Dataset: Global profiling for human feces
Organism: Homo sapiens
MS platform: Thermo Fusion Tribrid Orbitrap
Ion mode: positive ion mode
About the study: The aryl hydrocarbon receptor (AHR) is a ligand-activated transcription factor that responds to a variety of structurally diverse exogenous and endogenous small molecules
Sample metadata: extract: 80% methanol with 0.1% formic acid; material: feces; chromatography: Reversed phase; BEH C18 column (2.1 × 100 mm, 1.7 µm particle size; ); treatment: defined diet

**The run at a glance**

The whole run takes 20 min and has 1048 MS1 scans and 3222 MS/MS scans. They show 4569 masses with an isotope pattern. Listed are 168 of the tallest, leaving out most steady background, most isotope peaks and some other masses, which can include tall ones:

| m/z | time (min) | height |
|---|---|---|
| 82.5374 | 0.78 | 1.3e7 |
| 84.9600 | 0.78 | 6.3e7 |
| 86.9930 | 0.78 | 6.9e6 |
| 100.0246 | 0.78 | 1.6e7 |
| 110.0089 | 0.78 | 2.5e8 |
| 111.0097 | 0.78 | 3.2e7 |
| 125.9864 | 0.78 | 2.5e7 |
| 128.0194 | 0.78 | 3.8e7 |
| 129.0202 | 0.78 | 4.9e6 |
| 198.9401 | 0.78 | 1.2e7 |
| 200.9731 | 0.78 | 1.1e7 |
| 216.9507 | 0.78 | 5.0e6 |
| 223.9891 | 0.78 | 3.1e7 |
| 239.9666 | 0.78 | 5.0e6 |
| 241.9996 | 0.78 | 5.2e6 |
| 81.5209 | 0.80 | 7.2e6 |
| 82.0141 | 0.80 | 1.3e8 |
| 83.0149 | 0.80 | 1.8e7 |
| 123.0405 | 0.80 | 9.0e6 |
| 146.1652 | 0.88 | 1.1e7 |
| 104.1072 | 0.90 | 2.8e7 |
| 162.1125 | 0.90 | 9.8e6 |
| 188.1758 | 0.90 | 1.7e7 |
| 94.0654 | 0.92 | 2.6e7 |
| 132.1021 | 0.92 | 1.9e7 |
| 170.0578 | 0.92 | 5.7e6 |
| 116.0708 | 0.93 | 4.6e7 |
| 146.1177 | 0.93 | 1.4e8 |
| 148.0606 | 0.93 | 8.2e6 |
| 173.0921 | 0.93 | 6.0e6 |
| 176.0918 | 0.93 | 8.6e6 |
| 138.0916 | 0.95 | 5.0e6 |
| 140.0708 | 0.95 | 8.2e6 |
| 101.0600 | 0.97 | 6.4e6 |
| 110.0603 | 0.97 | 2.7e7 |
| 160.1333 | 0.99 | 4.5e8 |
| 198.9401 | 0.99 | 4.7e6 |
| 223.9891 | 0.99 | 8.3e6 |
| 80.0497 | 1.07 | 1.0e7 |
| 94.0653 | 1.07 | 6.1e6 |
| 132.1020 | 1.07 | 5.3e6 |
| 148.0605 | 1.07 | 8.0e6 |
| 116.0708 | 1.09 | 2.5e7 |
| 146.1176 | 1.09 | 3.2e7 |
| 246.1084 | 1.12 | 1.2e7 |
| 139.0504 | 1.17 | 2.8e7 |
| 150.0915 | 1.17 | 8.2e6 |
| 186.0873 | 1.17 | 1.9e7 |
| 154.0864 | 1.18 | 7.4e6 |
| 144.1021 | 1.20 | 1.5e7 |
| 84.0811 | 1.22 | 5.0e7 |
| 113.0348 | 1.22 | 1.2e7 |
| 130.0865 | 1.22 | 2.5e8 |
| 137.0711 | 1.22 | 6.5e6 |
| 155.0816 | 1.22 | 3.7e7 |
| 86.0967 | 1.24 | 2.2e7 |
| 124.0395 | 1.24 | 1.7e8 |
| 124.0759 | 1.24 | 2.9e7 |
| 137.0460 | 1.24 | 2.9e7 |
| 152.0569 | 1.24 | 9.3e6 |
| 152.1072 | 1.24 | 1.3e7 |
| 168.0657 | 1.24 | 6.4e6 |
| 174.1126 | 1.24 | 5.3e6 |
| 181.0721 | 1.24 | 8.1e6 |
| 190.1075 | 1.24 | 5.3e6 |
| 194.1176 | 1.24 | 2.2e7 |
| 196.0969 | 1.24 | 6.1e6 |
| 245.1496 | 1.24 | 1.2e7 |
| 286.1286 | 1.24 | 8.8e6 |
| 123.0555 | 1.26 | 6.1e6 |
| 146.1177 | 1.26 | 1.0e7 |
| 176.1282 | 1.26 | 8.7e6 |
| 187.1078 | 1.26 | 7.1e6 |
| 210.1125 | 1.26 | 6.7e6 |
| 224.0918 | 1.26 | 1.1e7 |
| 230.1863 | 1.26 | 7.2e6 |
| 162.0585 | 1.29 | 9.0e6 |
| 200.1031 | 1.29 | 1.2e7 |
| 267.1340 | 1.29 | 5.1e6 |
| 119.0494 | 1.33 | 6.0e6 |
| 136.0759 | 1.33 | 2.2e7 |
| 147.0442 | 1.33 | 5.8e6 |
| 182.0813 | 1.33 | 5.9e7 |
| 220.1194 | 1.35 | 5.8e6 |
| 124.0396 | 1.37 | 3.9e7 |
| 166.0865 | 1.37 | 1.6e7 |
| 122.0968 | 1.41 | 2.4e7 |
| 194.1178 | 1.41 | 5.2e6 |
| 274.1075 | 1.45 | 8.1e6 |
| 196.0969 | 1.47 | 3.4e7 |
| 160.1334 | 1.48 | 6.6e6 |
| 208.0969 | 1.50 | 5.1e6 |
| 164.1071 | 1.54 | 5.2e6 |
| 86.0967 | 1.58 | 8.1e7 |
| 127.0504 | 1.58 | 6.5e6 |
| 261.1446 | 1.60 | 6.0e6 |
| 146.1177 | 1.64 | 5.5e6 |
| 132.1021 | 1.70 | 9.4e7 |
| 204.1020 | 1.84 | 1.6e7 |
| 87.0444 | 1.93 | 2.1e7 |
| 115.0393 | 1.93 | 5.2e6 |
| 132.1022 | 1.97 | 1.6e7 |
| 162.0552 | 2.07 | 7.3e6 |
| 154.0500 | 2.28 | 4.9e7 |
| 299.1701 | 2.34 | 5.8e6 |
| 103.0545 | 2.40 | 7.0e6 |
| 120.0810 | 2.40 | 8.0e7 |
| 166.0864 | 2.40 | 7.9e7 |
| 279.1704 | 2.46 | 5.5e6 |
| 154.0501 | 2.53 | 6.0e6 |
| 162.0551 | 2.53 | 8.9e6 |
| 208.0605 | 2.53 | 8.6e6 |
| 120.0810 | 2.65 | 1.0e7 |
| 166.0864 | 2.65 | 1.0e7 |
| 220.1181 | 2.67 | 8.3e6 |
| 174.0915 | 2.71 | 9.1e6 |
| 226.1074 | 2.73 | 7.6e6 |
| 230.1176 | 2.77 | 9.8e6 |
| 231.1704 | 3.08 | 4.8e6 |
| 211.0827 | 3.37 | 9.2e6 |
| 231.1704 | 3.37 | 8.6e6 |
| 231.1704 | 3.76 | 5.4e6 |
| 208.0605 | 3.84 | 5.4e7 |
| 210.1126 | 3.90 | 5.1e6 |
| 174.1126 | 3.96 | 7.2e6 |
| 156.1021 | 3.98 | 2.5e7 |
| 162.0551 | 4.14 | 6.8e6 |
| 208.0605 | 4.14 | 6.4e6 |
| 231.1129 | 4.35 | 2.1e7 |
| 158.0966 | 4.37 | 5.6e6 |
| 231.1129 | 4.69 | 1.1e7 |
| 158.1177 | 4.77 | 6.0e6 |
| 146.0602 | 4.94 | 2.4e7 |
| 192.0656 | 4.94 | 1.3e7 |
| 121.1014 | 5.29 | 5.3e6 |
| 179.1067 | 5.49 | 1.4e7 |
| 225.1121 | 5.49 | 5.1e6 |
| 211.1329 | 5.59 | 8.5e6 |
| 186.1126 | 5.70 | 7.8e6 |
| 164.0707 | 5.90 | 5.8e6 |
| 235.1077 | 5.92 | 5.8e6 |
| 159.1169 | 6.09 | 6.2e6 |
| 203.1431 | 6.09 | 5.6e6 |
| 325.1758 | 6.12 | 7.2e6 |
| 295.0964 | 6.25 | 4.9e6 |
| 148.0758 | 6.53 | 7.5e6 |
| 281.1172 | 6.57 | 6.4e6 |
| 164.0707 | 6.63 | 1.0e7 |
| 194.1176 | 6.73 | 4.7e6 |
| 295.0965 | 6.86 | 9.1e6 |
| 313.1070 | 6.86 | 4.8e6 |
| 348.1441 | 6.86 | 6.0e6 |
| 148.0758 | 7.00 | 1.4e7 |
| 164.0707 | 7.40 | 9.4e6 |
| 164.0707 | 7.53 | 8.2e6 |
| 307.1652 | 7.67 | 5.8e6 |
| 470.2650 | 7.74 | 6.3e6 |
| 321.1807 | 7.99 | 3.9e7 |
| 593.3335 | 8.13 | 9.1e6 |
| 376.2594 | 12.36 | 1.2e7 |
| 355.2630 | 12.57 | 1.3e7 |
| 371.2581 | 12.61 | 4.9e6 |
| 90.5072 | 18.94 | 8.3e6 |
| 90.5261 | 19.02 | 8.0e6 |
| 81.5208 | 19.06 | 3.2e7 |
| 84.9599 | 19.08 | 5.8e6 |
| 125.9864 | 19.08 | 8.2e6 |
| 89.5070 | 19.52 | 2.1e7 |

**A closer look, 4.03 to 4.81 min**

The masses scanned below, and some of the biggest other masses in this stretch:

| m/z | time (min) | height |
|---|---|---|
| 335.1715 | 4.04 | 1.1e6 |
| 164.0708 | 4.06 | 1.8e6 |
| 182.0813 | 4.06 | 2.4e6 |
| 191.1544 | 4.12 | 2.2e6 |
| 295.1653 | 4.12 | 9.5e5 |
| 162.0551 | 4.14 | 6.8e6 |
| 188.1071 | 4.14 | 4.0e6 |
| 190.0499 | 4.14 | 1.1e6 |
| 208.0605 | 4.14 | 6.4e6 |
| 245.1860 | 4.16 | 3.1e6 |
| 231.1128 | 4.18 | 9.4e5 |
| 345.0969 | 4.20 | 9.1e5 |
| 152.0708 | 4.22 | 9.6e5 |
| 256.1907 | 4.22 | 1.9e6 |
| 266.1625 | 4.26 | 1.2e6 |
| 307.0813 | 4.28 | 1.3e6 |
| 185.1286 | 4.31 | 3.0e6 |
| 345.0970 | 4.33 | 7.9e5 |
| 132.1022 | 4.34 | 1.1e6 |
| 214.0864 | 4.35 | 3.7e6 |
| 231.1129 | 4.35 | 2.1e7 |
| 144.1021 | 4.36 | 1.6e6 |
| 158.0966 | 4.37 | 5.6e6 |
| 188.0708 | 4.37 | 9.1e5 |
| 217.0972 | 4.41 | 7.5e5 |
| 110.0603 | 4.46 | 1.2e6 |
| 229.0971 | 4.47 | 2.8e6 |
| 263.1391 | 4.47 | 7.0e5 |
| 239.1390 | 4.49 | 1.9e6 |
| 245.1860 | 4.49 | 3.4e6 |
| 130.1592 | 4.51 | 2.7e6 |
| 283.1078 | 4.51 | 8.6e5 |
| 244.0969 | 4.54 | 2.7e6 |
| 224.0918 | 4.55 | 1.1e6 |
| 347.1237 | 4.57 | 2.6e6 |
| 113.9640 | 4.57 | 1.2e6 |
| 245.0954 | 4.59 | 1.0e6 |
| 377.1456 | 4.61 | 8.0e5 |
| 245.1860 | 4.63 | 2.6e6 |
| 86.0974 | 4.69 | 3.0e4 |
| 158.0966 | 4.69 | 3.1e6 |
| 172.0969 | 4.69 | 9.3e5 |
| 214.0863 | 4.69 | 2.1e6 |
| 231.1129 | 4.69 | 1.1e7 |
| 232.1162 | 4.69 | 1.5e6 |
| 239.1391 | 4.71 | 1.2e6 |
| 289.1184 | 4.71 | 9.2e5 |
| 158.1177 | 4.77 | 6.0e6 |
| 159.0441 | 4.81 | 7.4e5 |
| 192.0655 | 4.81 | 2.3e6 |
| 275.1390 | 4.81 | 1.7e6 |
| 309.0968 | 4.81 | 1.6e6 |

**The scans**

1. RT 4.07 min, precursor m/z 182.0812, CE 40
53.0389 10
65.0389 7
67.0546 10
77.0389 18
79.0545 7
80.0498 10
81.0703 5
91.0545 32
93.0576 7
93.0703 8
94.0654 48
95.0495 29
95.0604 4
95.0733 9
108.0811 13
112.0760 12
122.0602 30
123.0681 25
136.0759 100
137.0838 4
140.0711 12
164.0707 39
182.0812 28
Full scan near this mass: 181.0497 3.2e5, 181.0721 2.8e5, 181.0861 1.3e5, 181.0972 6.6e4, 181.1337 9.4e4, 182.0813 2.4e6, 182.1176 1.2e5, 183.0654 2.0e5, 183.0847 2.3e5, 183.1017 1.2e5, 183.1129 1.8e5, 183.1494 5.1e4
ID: Ion formula C9H12NO3+; adduct and structure open. Confidence 0.99.
Fragment ions:
  53.0389 = C4H5+ (loss of C5H7NO3)
  65.0389 = C5H5+ (loss of C4H7NO3)
  67.0546 = C5H7+ (loss of C4H5NO3)
  77.0389 = C6H5+ (loss of C3H7NO3)
  79.0545 = C6H7+ (loss of C3H5NO3)
  80.0498 = C5H6N+ (loss of C4H6O3)
  81.0703 = C6H9+ (loss of C3H3NO3)
  91.0545 = C7H7+ (loss of C2H5NO3)
  93.0703 = C7H9+ (loss of C2H3NO3)
  94.0654 = C6H8N+ (loss of C3H4O3)
  95.0495 = C6H7O+ (loss of C3H5NO2)
  108.0811 = C7H10N+ (loss of C2H2O3)
  112.0760 = C6H10NO+ (loss of C3H2O2)
  122.0602 = C7H8NO+ (loss of C2H4O2)
  123.0681 = C7H9NO+•
  136.0759 = C8H10NO+ (loss of CH2O2)
  140.0711 = C7H10NO2+ (loss of C2H2O)
  164.0707 = C9H10NO2+ (loss of H2O)
  182.0812 = precursor

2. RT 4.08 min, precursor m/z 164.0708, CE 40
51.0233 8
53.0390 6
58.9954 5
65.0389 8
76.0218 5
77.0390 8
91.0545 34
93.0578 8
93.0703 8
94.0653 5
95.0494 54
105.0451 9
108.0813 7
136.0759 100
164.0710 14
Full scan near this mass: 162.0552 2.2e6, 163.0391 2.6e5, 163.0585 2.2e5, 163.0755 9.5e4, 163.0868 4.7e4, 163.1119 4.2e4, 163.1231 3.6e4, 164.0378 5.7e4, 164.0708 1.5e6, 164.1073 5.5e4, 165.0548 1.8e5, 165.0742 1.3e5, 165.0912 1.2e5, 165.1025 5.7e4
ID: Ion formula C9H10NO2+; adduct and structure open. Confidence 1.00.
Fragment ions:
  51.0233 = C4H3+ (loss of C5H7NO2)
  53.0390 = C4H5+ (loss of C5H5NO2)
  65.0389 = C5H5+ (loss of C4H5NO2)
  77.0390 = C6H5+ (loss of C3H5NO2)
  91.0545 = C7H7+ (loss of C2H3NO2)
  93.0703 = C7H9+ (loss of C2HNO2)
  94.0653 = C6H8N+ (loss of C3H2O2)
  95.0494 = C6H7O+ (loss of C3H3NO)
  108.0813 = C7H10N+ (loss of C2O2)
  136.0759 = C8H10NO+ (loss of CO)
  164.0710 = precursor

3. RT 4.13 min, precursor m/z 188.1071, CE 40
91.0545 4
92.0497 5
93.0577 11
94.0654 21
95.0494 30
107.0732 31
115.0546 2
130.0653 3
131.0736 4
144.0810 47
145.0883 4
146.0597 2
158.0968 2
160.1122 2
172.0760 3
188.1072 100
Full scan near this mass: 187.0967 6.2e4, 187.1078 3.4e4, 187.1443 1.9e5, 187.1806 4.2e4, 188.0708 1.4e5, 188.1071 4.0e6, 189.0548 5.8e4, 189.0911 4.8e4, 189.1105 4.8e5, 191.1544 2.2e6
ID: Ion formula C12H14NO+; adduct and structure open. Confidence 0.95. Class: Pyridines and derivatives.
Fragment ions:
  91.0545 = C7H7+ (loss of C5H7NO)
  92.0497 = C6H6N+ (loss of C6H8O)
  93.0577 = C6H7N+•
  94.0654 = C6H8N+ (loss of C6H6O)
  95.0494 = C6H7O+ (loss of C6H7N)
  107.0732 = C7H9N+•
  115.0546 = C9H7+ (loss of C3H7NO)
  130.0653 = C9H8N+ (loss of C3H6O)
  144.0810 = C10H10N+ (loss of C2H4O)
  146.0597 = C9H8NO+ (loss of C3H6)
  158.0968 = C11H12N+ (loss of CH2O)
  160.1122 = C11H14N+ (loss of CO)
  172.0760 = C11H10NO+ (loss of CH4)
  188.1072 = precursor

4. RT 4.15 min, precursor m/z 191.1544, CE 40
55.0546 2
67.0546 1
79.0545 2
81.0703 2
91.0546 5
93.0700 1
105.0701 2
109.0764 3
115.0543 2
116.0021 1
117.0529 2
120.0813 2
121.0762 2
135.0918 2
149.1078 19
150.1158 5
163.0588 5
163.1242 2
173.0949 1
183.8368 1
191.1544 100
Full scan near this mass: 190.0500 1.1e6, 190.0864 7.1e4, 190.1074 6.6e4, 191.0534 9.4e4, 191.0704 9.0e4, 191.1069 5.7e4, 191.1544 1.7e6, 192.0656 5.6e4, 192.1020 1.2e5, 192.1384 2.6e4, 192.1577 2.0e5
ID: Best ion formula, uncertain: C12H19N2+. The call may need more than this one scan. Confidence 0.84.
Fragment ions:
  55.0546 = C4H7+ (loss of C8H12N2)
  67.0546 = C5H7+ (loss of C7H12N2)
  79.0545 = C6H7+ (loss of C6H12N2)
  81.0703 = C6H9+ (loss of C6H10N2)
  91.0546 = C7H7+ (loss of C5H12N2)
  93.0700 = C7H9+ (loss of C5H10N2)
  105.0701 = C8H9+ (loss of C4H10N2)
  109.0764 = C6H9N2+ (loss of C6H10)
  120.0813 = C8H10N+ (loss of C4H9N)
  121.0762 = C7H9N2+ (loss of C5H10)
  135.0918 = C8H11N2+ (loss of C4H8)
  149.1078 = C9H13N2+ (loss of C3H6)
  150.1158 = C9H14N2+•
  163.1242 = C10H15N2+ (loss of C2H4)
  191.1544 = precursor

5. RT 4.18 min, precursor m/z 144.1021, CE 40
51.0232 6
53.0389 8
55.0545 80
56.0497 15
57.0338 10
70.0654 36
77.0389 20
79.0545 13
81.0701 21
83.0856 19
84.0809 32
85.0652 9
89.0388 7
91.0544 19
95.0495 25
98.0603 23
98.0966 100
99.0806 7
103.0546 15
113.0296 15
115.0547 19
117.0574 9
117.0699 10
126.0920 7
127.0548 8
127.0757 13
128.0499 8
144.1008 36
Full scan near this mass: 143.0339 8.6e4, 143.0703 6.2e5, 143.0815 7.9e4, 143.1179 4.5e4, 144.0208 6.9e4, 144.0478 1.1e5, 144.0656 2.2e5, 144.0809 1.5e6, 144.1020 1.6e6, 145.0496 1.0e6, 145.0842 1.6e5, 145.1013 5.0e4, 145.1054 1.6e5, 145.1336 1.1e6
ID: Ion formula C7H14NO2+; adduct and structure open. Confidence 0.94.
Fragment ions:
  51.0232 = C4H3+
  53.0389 = C4H5+ (loss of C3H9NO2)
  55.0545 = C4H7+ (loss of C3H7NO2)
  56.0497 = C3H6N+ (loss of C4H8O2)
  57.0338 = C3H5O+ (loss of C4H9NO)
  70.0654 = C4H8N+ (loss of C3H6O2)
  77.0389 = C6H5+
  79.0545 = C6H7+
  81.0701 = C6H9+ (loss of CH5NO2)
  83.0856 = C6H11+ (loss of CH3NO2)
  84.0809 = C5H10N+ (loss of C2H4O2)
  85.0652 = C5H9O+ (loss of C2H5NO)
  91.0544 = C7H7+ (loss of 2 H2O + NH3)
  95.0495 = C6H7O+
  98.0603 = C5H8NO+ (loss of C2H6O)
  98.0966 = C6H12N+ (loss of CH2O2)
  99.0806 = C6H11O+ (loss of CH3NO)
  126.0920 = C7H12NO+ (loss of H2O)
  127.0757 = C7H11O2+ (loss of NH3)
  144.1008 = precursor

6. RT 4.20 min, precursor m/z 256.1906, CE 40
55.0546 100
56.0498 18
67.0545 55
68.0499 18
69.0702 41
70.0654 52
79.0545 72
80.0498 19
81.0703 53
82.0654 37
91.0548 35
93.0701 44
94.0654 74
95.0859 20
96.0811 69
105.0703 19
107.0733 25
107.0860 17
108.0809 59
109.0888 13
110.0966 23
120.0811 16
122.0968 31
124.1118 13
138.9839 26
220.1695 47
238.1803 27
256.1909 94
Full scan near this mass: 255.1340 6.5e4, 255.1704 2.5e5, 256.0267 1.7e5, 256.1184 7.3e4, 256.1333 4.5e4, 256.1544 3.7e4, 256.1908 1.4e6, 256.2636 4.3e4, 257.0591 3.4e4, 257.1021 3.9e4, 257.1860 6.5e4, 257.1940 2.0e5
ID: Ion formula C14H26NO3+; adduct and structure open. Confidence 1.00.
Fragment ions:
  55.0546 = C4H7+
  56.0498 = C3H6N+
  67.0545 = C5H7+ (loss of C9H19NO3)
  68.0499 = C4H6N+ (loss of C10H20O3)
  69.0702 = C5H9+ (loss of C9H17NO3)
  70.0654 = C4H8N+ (loss of C10H18O3)
  79.0545 = C6H7+ (loss of C8H19NO3)
  80.0498 = C5H6N+ (loss of C9H20O3)
  81.0703 = C6H9+ (loss of C8H17NO3)
  82.0654 = C5H8N+ (loss of C9H18O3)
  91.0548 = C7H7+
  93.0701 = C7H9+ (loss of C7H17NO3)
  94.0654 = C6H8N+ (loss of C8H18O3)
  95.0859 = C7H11+ (loss of C7H15NO3)
  96.0811 = C6H10N+ (loss of C8H16O3)
  105.0703 = C8H9+
  107.0733 = C7H9N+•
  107.0860 = C8H11+ (loss of C6H15NO3)
  108.0809 = C7H10N+ (loss of C7H16O3)
  110.0966 = C7H12N+ (loss of C7H14O3)
  120.0811 = C8H10N+
  122.0968 = C8H12N+ (loss of C6H14O3)
  124.1118 = C8H14N+ (loss of C6H12O3)
  220.1695 = C14H22NO+ (loss of 2 H2O)
  238.1803 = C14H24NO2+ (loss of H2O)
  256.1909 = precursor

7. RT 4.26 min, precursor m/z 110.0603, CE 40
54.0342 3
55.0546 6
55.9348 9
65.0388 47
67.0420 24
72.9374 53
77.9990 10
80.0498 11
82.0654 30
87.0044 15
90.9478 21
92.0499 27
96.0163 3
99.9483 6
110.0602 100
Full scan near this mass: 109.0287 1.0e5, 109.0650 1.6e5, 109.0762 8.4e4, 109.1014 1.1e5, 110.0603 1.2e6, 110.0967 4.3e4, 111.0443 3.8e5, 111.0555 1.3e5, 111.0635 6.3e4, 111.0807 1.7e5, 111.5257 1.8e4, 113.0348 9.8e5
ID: Best ion formula, uncertain: C6H8NO+. Confidence 0.71.
Fragment ions:
  54.0342 = C3H4N+ (loss of C3H4O)
  55.0546 = C4H7+ (loss of C2HNO)
  65.0388 = C5H5+ (loss of CH3NO)
  80.0498 = C5H6N+ (loss of CH2O)
  82.0654 = C5H8N+ (loss of CO)
  92.0499 = C6H6N+ (loss of H2O)
  110.0602 = precursor

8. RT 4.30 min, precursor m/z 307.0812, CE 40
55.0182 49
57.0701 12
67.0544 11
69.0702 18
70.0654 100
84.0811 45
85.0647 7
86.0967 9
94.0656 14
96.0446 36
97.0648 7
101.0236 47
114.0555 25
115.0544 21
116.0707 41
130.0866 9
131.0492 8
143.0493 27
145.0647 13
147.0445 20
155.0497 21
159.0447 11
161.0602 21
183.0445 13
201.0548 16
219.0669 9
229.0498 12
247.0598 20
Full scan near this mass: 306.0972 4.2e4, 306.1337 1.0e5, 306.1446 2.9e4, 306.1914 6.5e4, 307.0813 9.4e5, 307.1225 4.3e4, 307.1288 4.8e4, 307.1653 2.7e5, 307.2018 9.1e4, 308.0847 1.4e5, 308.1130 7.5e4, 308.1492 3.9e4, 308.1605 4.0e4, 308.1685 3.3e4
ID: Mass differences fit C2H4O2 to 247.0598.

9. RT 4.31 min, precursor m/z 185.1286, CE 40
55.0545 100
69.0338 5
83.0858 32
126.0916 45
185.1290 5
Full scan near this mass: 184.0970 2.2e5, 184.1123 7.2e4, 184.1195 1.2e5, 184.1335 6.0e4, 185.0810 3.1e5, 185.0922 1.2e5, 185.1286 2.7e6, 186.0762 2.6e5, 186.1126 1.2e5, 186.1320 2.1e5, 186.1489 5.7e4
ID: Ion formula C9H17N2O2+; adduct and structure open. Confidence 0.97.
Fragment ions:
  55.0545 = C4H7+ (loss of C5H10N2O2)
  69.0338 = C4H5O+ (loss of C5H12N2O)
  83.0858 = C6H11+ (loss of C3H6N2O2)
  126.0916 = C7H12NO+ (loss of C2H5NO)
  185.1290 = precursor

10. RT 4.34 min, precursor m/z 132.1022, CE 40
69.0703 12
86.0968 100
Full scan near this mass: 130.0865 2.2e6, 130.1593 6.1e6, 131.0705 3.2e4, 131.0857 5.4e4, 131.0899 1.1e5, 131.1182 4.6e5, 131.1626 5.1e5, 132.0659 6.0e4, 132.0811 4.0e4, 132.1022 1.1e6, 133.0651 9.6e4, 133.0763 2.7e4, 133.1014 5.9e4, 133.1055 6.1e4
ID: [M+H]+ of C6H13NO2; probably Leucine, CC(C)CC(N)C(=O)O or a near isomer. Confidence 0.76.
Chance of each structure for C6H13NO2 [M+H]+:
  Leucine, CC(C)CC(N)C(=O)O: 40%
  other: 60%
Fragment ions:
  69.0703 = C5H9+ (loss of CH5NO2)
  86.0968 = C5H12N+ (loss of CH2O2)

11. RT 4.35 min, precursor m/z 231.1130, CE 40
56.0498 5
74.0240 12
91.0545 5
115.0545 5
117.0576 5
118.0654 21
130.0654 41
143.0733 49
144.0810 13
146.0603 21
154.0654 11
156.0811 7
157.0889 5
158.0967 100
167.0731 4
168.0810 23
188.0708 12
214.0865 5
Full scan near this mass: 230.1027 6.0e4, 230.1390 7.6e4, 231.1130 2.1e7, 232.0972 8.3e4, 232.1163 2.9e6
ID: [M+H]+ of Tetrahydroharman-3-carboxylic acid (C13H14N2O2); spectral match. CC1NC(C(=O)O)Cc2c1[nH]c1ccccc21. Belongs to Alkaloids and derivatives > Harmala alkaloids.
Fragment ions:
  56.0498 = C3H6N+ (loss of C10H9NO2)
  74.0240 = C2H4NO2+ (loss of C11H11N)
  115.0545 = C9H7+ (loss of C4H8N2O2)
  118.0654 = C8H8N+ (loss of C5H7NO2)
  130.0654 = C9H8N+ indolylmethyl (quinolinium)
  143.0733 = C10H9N+•
  144.0810 = C10H10N+ (loss of C3H5NO2)
  146.0603 = C9H8NO+ (loss of C4H7NO)
  154.0654 = C11H8N+ (loss of C2H7NO2)
  156.0811 = C11H10N+ (loss of C2H5NO2)
  158.0967 = C11H12N+ (loss of C2H3NO2)
  168.0810 = C12H10N+ (loss of CH5NO2)
  188.0708 = C11H10NO2+ (loss of C2H5N)
  214.0865 = C13H12NO2+ (loss of NH3)

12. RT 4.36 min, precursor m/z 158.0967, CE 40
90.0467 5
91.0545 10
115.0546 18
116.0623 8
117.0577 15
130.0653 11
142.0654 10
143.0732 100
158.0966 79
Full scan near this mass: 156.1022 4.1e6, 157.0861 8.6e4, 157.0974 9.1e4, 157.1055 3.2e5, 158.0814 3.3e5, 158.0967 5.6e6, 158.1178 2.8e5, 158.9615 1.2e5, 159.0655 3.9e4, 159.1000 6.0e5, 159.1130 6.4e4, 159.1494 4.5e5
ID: Appears at about the same time as scan 11, which has this ion among its fragments, so it may be a piece formed before the scan. Without that clue: Ion formula C11H12N+; adduct and structure open. May be an in-source fragment. Confidence 1.00.
Fragment ions:
  91.0545 = C7H7+ (loss of C4H5N)
  115.0546 = C9H7+ (loss of C2H5N)
  117.0577 = C8H7N+•
  130.0653 = C9H8N+ (loss of C2H4)
  142.0654 = C10H8N+ (loss of CH4)
  143.0732 = C10H9N+•
  158.0966 = precursor

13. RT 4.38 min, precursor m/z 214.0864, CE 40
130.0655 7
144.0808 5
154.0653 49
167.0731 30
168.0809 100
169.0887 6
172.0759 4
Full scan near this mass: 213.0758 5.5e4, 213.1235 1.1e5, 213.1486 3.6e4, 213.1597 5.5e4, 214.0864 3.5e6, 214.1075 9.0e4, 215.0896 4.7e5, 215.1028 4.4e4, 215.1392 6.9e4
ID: Comes out with scan 11, and together they fit one molecule, C13H14N2O2, as [M+H]+ there and [M+H-NH3]+ here. That would make the ion C13H12NO2+.
Chance of each structure for C13H11NO2 [M+H]+:
  5-(1H-indol-3-yl)penta-2,4-dienoic acid, O=C(O)C=CC=Cc1c[nH]c2ccccc12: 7%
  2-(3H-pyrrolo[1,2-a]indol-3-yl)acetic acid, O=C(O)CC1C=Cn2c1cc1ccccc12: 5%
  other: 88%
Fragment ions:
  130.0655 = C9H8N+ (loss of C4H4O2)
  144.0808 = C10H10N+ (loss of C3H2O2)
  154.0653 = C11H8N+ (loss of C2H4O2)
  167.0731 = C12H9N+•
  168.0809 = C12H10N+ (loss of CH2O2)
  172.0759 = C11H10NO+ (loss of C2H2O)

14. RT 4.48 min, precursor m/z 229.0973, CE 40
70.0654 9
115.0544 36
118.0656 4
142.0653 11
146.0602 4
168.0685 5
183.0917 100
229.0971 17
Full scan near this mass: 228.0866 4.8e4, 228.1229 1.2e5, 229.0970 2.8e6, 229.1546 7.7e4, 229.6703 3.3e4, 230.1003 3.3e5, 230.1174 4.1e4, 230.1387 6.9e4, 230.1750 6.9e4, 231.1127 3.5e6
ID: Ion C13H13N2O2+, likely [M+H]+ of C13H12N2O2; structure open. Confidence 0.84.
Chance of each structure for C13H12N2O2 [M+H]+:
  CC1=NC(C(=O)O)Cc2c1[nH]c1ccccc21: 31%
  other: 69%
Fragment ions:
  70.0654 = C4H8N+ (loss of C9H5NO2)
  115.0544 = C9H7+ (loss of C4H6N2O2)
  118.0656 = C8H8N+ (loss of C5H5NO2)
  142.0653 = C10H8N+ (loss of C3H5NO2)
  146.0602 = C9H8NO+ (loss of C4H5NO)
  183.0917 = C12H11N2+ (loss of CH2O2)
  229.0971 = precursor

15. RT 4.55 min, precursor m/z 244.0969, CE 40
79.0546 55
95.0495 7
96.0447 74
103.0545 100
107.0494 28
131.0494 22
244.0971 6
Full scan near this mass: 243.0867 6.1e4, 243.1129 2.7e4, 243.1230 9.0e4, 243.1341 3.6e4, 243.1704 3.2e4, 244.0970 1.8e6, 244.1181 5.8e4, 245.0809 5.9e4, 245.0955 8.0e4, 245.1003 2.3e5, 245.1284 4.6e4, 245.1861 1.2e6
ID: Ion formula C14H14NO3+; adduct and structure open. Confidence 0.94.
Fragment ions:
  79.0546 = C6H7+ (loss of C8H7NO3)
  95.0495 = C6H7O+ (loss of C8H7NO2)
  96.0447 = C5H6NO+ (loss of C9H8O2)
  103.0545 = C8H7+ (loss of C6H7NO3)
  107.0494 = C7H7O+ (loss of C7H7NO2)
  131.0494 = C9H7O+ (loss of C5H7NO2)
  244.0971 = precursor

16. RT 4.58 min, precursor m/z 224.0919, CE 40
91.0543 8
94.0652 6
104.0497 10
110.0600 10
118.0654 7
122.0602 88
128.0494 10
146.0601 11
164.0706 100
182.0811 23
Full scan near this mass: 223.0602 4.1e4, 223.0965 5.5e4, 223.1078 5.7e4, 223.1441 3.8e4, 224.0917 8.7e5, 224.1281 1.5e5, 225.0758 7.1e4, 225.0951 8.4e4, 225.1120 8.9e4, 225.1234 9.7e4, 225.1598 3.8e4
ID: Best ion formula, uncertain: C11H14NO4+. The call may need more than this one scan. Confidence 0.71.
Fragment ions:
  91.0543 = C7H7+ (loss of C4H7NO4)
  94.0652 = C6H8N+ (loss of C5H6O4)
  104.0497 = C7H6N+ (loss of C4H8O4)
  110.0600 = C6H8NO+ (loss of C5H6O3)
  118.0654 = C8H8N+ (loss of C3H6O4)
  122.0602 = C7H8NO+ (loss of C4H6O3)
  128.0494 = C9H6N+
  146.0601 = C9H8NO+ (loss of C2H6O3)
  164.0706 = C9H10NO2+ (loss of C2H4O2)
  182.0811 = C9H12NO3+ (loss of C2H2O)

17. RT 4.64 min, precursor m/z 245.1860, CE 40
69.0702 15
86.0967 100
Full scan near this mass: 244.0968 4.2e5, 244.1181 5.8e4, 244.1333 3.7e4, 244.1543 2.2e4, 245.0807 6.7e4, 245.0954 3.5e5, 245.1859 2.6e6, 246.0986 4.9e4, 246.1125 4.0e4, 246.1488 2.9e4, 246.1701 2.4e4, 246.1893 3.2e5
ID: Ion C12H25N2O3+, likely [M+H]+ of C12H24N2O3; structure open. Confidence 0.99. Class: Carboxylic acids and derivatives.
Fragment ions:
  69.0702 = C5H9+ (loss of C7H16N2O3)
  86.0967 = C5H12N+ (loss of C7H13NO3)

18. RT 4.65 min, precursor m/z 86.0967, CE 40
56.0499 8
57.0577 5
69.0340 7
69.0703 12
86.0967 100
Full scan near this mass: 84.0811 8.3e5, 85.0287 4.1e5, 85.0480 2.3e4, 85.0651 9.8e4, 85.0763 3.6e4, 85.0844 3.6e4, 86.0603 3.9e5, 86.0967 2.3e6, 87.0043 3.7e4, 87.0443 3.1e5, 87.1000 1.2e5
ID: Ion formula C5H12N+; adduct and structure open. May be an in-source fragment. Confidence 1.00.
Fragment ions:
  56.0499 = C3H6N+ (loss of C2H6)
  69.0703 = C5H9+ (loss of NH3)
  86.0967 = precursor

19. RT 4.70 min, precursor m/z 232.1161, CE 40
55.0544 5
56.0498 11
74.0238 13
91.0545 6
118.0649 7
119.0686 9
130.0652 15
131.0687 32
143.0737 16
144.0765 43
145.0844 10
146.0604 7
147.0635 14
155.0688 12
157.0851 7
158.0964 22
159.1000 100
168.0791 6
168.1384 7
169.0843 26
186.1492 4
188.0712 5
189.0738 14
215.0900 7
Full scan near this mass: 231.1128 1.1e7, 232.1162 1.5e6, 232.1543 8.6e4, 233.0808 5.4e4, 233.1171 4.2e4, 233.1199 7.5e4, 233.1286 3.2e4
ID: Ion formula C13H15N2O2+; adduct and structure open. The selected precursor is its M+1 isotope peak.

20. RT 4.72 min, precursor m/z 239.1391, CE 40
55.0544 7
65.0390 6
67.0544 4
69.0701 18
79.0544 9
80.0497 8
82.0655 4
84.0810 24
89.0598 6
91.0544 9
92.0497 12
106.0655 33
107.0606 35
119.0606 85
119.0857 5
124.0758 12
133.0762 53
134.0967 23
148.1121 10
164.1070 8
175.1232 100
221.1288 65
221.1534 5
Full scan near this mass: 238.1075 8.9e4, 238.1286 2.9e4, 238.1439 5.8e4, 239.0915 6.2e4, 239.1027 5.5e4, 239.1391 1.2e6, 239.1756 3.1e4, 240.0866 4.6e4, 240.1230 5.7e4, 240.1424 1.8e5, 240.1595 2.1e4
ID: Ion C12H19N2O3+, likely [M+H]+ of C12H18N2O3; structure open. Confidence 0.72. Class: Carboxylic acids and derivatives.
Fragment ions:
  55.0544 = C4H7+ (loss of C8H12N2O3)
  65.0390 = C5H5+ (loss of C7H14N2O3)
  67.0544 = C5H7+ (loss of C7H12N2O3)
  69.0701 = C5H9+ (loss of C7H10N2O3)
  79.0544 = C6H7+ (loss of C6H12N2O3)
  80.0497 = C5H6N+ (loss of C7H13NO3)
  82.0655 = C5H8N+ (loss of C7H11NO3)
  84.0810 = C5H10N+ (loss of C7H9NO3)
  91.0544 = C7H7+ (loss of C5H12N2O3)
  92.0497 = C6H6N+ (loss of C6H13NO3)
  106.0655 = C7H8N+ (loss of C5H11NO3)
  107.0606 = C6H7N2+ (loss of C6H12O3)
  119.0606 = C7H7N2+ (loss of C5H12O3)
  119.0857 = C9H11+ (loss of C3H8N2O3)
  124.0758 = C7H10NO+ (loss of C5H9NO2)
  133.0762 = C8H9N2+ (loss of C4H10O3)
  134.0967 = C9H12N+ (loss of C3H7NO3)
  148.1121 = C10H14N+ (loss of C2H5NO3)
  164.1070 = C10H14NO+ (loss of C2H5NO2)
  175.1232 = C11H15N2+ (loss of CH2O2 + H2O)
  221.1288 = C12H17N2O2+ (loss of H2O)

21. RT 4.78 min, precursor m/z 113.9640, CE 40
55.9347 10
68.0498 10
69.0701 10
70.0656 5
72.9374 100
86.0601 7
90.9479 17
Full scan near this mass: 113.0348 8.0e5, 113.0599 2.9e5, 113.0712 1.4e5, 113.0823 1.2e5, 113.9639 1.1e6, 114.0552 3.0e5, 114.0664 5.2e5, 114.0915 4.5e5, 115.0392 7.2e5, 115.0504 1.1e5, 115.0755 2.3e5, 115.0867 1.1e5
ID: Likely iron adduct ion: FeC2H4NO+. Confidence 0.97. The spectrum may be mixed.

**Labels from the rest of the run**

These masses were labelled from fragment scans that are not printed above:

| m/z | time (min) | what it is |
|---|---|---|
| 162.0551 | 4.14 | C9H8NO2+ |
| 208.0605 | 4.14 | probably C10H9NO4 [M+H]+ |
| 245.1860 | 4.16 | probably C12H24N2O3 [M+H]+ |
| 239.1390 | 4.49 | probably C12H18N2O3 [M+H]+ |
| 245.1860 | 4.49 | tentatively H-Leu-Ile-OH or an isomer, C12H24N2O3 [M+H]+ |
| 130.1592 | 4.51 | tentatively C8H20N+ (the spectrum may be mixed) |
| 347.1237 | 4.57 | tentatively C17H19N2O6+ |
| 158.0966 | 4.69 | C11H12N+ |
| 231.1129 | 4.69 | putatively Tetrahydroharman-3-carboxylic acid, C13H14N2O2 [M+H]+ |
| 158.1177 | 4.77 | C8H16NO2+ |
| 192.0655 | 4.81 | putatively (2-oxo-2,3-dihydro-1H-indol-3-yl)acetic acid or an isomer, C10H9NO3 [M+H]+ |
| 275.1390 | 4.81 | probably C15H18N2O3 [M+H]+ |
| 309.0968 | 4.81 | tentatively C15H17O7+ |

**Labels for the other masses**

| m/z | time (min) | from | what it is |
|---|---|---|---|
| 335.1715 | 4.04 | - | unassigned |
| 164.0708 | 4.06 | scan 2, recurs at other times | C9H10NO2+ (perhaps background, or a peak's tail) |
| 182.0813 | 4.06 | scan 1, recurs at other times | C9H12NO3+ (perhaps background, or a peak's tail) |
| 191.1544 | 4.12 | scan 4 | tentatively C12H19N2+ |
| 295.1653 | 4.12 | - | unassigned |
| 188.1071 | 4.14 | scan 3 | C12H14NO+ |
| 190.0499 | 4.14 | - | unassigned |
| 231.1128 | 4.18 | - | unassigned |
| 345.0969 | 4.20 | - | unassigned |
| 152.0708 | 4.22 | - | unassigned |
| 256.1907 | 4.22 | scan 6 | C14H26NO3+ |
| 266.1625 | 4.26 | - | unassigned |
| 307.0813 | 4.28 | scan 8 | unassigned |
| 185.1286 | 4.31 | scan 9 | C9H17N2O2+ |
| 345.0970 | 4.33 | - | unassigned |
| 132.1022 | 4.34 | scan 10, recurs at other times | likely Leucine or an isomer, C6H13NO2 [M+H]+ (perhaps background, or a peak's tail) |
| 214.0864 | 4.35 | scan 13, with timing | probably [M+H-NH3]+ of the molecule that gives 231.1129 (putatively Tetrahydroharman-3-carboxylic acid) |
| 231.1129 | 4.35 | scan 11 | putatively Tetrahydroharman-3-carboxylic acid, C13H14N2O2 [M+H]+ |
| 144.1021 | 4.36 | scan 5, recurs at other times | C7H14NO2+ (perhaps background, or a peak's tail) |
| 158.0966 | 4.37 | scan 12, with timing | C11H12N+, probably an in-source fragment of the molecule that gives 231.1129 (putatively Tetrahydroharman-3-carboxylic acid) |
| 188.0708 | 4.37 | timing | probably an in-source fragment of the molecule that gives 231.1129 (putatively Tetrahydroharman-3-carboxylic acid) |
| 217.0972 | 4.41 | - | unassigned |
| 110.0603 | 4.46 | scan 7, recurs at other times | tentatively C6H8NO+ (perhaps background, or a peak's tail) |
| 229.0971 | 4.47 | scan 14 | probably C13H12N2O2 [M+H]+ |
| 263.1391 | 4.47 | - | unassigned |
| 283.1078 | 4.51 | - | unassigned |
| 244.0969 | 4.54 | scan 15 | C14H14NO3+ |
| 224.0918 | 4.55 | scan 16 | tentatively C11H14NO4+ |
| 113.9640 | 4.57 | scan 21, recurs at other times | probably an iron adduct ion (perhaps background, or a peak's tail) |
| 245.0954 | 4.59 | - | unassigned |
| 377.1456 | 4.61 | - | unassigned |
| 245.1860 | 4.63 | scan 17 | probably C12H24N2O3 [M+H]+ |
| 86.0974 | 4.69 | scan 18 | C5H12N+ |
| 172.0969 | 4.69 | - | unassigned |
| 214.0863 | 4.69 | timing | probably [M+H-NH3]+ of the molecule that gives 231.1129 (putatively Tetrahydroharman-3-carboxylic acid) |
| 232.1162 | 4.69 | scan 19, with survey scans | probably an isotope peak of 231.1129 |
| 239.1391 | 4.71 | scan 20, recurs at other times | probably C12H18N2O3 [M+H]+ (perhaps background, or a peak's tail) |
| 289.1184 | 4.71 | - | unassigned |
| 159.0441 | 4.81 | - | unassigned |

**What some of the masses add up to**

- At 4.35 min, 4 masses probably come from one molecule, putatively Tetrahydroharman-3-carboxylic acid (C13H14N2O2): 231.1129 [M+H]+, 214.0864 [M+H-NH3]+, 158.0966 fragment and 188.0708 fragment.
- At 4.69 min, 2 masses probably come from one molecule, putatively Tetrahydroharman-3-carboxylic acid (C13H14N2O2): 231.1129 [M+H]+ and 214.0863 [M+H-NH3]+.